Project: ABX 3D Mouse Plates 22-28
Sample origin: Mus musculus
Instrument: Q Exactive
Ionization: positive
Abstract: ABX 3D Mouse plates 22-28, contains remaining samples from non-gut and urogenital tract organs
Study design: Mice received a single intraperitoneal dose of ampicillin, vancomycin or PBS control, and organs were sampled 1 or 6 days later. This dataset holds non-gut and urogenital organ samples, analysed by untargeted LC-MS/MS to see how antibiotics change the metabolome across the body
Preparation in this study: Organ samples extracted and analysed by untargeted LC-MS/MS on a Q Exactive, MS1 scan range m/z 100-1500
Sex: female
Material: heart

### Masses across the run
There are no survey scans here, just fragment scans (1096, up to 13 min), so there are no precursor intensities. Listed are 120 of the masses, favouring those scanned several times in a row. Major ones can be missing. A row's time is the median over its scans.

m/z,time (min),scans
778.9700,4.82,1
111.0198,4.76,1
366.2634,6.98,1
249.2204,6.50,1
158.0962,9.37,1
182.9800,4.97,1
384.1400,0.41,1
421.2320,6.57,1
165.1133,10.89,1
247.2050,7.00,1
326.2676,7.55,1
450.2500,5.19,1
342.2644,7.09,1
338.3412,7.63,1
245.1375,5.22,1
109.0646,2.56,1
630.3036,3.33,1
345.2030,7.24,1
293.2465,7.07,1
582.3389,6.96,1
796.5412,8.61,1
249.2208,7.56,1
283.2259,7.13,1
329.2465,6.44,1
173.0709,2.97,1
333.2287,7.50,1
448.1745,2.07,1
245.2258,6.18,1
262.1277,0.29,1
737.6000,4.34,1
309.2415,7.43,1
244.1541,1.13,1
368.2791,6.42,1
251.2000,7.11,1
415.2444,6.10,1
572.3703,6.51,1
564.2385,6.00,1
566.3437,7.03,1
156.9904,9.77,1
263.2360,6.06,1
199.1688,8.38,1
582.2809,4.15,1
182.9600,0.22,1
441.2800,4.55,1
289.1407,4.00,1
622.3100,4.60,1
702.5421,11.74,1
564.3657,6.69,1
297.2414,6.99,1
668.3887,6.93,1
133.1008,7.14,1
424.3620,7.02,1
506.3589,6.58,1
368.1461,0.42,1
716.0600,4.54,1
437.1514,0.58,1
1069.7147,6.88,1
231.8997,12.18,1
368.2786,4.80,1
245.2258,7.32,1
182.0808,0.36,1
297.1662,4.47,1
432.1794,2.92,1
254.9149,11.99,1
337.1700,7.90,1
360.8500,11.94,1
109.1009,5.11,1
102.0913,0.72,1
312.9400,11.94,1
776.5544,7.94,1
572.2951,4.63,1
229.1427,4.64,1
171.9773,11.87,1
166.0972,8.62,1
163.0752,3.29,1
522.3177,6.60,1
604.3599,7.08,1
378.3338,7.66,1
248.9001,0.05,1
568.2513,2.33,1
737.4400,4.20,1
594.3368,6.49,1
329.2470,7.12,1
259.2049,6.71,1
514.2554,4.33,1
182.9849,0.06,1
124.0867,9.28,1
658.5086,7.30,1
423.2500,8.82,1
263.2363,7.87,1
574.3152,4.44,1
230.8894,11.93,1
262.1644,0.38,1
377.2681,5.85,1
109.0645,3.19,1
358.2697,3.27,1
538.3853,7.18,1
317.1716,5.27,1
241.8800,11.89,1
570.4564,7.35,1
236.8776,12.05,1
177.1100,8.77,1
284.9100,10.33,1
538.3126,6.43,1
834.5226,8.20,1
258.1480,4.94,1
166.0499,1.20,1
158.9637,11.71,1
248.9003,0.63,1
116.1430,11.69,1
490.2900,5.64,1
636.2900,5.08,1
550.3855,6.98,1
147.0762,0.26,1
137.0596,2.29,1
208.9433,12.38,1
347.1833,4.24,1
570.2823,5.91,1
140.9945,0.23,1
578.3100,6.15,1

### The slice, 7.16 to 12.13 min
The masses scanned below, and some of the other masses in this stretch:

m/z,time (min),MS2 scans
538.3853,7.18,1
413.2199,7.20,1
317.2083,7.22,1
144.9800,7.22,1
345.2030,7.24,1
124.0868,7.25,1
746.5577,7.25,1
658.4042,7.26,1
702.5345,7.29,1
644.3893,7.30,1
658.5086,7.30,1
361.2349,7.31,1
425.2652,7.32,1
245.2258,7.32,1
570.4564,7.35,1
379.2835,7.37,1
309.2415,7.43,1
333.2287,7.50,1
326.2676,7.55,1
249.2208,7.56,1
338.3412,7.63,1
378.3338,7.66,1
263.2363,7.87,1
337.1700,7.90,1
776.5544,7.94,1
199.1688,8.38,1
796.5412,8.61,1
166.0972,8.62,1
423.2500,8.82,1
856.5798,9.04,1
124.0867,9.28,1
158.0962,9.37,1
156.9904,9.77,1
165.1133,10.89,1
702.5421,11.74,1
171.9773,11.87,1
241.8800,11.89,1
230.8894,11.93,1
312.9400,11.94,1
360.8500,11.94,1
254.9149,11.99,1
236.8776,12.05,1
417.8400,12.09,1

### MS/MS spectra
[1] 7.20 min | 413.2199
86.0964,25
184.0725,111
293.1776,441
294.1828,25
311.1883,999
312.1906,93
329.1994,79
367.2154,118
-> Candidate ion formulas, none certain: C19H33N4O4S+, score 0.15. Mass differences fit CH2O2 to 367.2154.

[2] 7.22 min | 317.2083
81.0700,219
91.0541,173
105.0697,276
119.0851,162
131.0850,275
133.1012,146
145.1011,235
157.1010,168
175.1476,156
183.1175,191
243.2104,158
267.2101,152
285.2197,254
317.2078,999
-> Candidate ion formulas, none certain: C18H30NaO3+, score 0.24. Small ions: 133.1012 C10H13+, 119.0851 C9H11+, 105.0697 C8H9+, 91.0541 C7H7+, 81.0700 C6H9+.

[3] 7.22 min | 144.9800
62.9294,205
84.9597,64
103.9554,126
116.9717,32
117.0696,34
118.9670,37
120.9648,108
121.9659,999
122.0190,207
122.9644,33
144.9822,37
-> Reads as inorganic or metal-containing ion.

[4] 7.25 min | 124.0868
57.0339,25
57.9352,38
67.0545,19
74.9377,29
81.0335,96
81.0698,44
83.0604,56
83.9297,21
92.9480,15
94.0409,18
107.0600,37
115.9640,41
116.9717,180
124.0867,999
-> Reads as inorganic or metal-containing ion.

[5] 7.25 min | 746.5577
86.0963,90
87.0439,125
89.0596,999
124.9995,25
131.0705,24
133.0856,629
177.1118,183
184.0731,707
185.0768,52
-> Small ions: 133.0856 C6H13O3+, 89.0596 C4H9O2+, 87.0439 C4H7O2+, 86.0963 C5H12N+.

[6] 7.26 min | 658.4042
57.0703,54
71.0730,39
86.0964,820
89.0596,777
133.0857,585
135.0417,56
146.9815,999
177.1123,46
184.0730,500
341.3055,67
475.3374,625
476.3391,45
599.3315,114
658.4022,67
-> Candidate ion formulas, none certain: C32H62NNaO9P+, score 0.15. Mass differences fit C3H9N to 599.3315. Small ions: 133.0857 C6H13O3+, 89.0596 C4H9O2+, 86.0964 C5H12N+, 57.0703 C4H9+.

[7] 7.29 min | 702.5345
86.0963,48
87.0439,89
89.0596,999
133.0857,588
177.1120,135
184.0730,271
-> Ion C35H76NO12+, likely [M+NH4]+ of C35H72O12; structure open. Likely class: Organooxygen compounds.
Assigned peaks:
87.0439 = C4H7O2+
89.0596 = C4H9O2+
133.0857 = C6H13O3+
177.1120 = C8H17O4+
Ranked candidates for C35H72O12 [M+NH4]+:
CCCCCCCCCCCCCOCCOCCOCCOCCOCCOCCOCCOCCOCCOCCOCCO: 0.46
CC(C)CCCCCCCCCCOCCOCCOCCOCCOCCOCCOCCOCCOCCOCCOCCO: 0.04
something else: 0.50

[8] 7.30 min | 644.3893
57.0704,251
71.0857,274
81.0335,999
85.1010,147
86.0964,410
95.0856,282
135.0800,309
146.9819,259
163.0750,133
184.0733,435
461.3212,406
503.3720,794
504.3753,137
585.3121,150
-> Best ion formula, uncertain: C33H59NO9P+. A better scan would help confirm this.
Assigned peaks:
57.0704 = C4H9+
71.0857 = C5H11+
81.0335 = C5H5O+
85.1010 = C6H13+
86.0964 = C5H12N+
95.0856 = C7H11+
135.0800 = C9H11O+
163.0750 = C10H11O2+
184.0733 = C5H15NO4P+
503.3720 = C31H51O5+ loss of C2H8NO4P

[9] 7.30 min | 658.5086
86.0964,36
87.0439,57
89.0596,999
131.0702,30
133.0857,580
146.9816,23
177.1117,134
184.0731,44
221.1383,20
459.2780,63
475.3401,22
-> Ion C33H72NO11+, likely [M+NH4]+ of C33H68O11; structure open. Likely class: Organooxygen compounds.
Assigned peaks:
87.0439 = C4H7O2+
89.0596 = C4H9O2+
133.0857 = C6H13O3+
177.1117 = C8H17O4+
459.2780 = C20H43O11+ loss of C13H29N
Ranked candidates for C33H68O11 [M+NH4]+:
C13-Alcohol-10-ethoxylate, CCCCCCCCCCCCCOCCOCCOCCOCCOCCOCCOCCOCCOCCOCCO: 0.23
CCCCCCCCCCCC(C)OCCOCCOCCOCCOCCOCCOCCOCCOCCOCCO: 0.20
CC(C)CCCCCCCCCCOCCOCCOCCOCCOCCOCCOCCOCCOCCOCCO: 0.05
something else: 0.52

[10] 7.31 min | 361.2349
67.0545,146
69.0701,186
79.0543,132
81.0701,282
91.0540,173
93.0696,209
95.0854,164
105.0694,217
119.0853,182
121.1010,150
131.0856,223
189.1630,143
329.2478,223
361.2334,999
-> Candidate ion formulas, none certain: C22H33O4+, score 0.39. Small ions: 131.0856 C10H11+, 121.1010 C9H13+, 119.0853 C9H11+, 105.0694 C8H9+, 95.0854 C7H11+, 93.0696 C7H9+, 91.0540 C7H7+, 81.0701 C6H9+, 79.0543 C6H7+, 69.0701 C5H9+, 67.0545 C5H7+.

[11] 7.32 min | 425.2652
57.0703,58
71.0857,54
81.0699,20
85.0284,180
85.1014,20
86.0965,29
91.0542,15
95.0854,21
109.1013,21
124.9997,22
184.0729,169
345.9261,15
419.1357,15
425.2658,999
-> Small ions: 109.1013 C8H13+, 95.0854 C7H11+, 91.0542 C7H7+, 86.0965 C5H12N+, 85.1014 C6H13+, 85.0284 C4H5O2+, 81.0699 C6H9+, 71.0857 C5H11+, 57.0703 C4H9+.

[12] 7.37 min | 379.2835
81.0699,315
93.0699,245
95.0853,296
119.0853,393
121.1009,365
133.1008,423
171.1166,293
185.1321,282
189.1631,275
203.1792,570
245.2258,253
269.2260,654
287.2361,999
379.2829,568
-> Ion C23H39O4+, likely [M+H]+ of C23H38O4; structure open. Likely class: Glycerolipids.
Assigned peaks:
81.0699 = C6H9+
93.0699 = C7H9+
95.0853 = C7H11+
119.0853 = C9H11+
121.1009 = C9H13+
133.1008 = C10H13+
171.1166 = C13H15+
185.1321 = C14H17+
189.1631 = C14H21+ loss of C9H18O4
203.1792 = C15H23+ loss of C8H16O4
245.2258 = C18H29+ loss of C5H10O4
269.2260 = C20H29+
287.2361 = C20H31O+ loss of C3H8O3
379.2829 = C23H39O4+ precursor

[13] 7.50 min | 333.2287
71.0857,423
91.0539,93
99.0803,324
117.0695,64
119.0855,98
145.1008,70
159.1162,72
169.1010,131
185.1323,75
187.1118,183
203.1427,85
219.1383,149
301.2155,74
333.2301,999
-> Small ions: 169.1010 C13H13+, 159.1162 C12H15+, 145.1008 C11H13+, 119.0855 C9H11+, 117.0695 C9H9+, 99.0803 C6H11O+, 91.0539 C7H7+, 71.0857 C5H11+.

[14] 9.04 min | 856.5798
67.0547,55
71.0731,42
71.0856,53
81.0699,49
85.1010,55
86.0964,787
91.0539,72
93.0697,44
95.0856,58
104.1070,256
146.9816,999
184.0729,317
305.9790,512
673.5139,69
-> Likely the lipid PC 40:6 (C48H84NO8P, [M+Na]+). Another ion of the same compound would help confirm this.
Assigned peaks:
67.0547 = C5H7+
71.0856 = C5H11+
81.0699 = C6H9+
85.1010 = C6H13+
86.0964 = C5H12N+
91.0539 = C7H7+
93.0697 = C7H9+
95.0856 = C7H11+
104.1070 = C5H14NO+
146.9816 = C2H5NaO4P+

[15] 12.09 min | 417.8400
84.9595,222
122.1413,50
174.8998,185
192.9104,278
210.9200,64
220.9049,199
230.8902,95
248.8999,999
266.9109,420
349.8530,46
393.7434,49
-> Reads as inorganic or metal-containing ion.

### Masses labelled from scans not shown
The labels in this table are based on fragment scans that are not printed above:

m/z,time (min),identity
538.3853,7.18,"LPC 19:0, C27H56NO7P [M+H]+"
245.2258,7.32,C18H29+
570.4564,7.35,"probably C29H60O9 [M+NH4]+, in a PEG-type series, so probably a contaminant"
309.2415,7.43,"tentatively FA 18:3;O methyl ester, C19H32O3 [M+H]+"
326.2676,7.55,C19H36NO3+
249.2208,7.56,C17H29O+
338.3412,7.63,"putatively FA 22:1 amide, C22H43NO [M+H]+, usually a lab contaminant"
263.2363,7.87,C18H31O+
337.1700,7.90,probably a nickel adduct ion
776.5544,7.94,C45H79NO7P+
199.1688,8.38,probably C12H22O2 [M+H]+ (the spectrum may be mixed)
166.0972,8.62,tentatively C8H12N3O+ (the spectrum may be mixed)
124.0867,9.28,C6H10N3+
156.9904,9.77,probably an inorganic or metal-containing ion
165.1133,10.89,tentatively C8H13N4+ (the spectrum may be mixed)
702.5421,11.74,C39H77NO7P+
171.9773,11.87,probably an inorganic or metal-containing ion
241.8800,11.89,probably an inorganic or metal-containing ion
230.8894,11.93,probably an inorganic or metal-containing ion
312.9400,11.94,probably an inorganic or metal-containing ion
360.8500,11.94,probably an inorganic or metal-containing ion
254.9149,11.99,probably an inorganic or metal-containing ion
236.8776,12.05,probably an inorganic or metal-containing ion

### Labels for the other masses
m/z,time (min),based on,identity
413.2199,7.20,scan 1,unknown
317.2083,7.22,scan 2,unknown
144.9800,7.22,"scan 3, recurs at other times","probably an inorganic or metal-containing ion (perhaps background, or a peak's tail)"
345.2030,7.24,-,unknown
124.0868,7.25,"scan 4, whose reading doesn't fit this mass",unknown
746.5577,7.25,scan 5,unknown
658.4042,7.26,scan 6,unknown
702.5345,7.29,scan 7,probably C35H72O12 [M+NH4]+
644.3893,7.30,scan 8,tentatively C33H59NO9P+
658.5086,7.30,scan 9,probably C33H68O11 [M+NH4]+
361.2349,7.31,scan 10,unknown
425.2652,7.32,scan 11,unknown
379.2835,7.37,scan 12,probably C23H38O4 [M+H]+
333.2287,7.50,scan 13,unknown
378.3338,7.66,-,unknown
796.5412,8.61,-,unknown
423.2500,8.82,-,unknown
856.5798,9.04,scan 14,"likely PC 40:6, C48H84NO8P [M+Na]+"
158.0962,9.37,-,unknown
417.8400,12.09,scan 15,probably an inorganic or metal-containing ion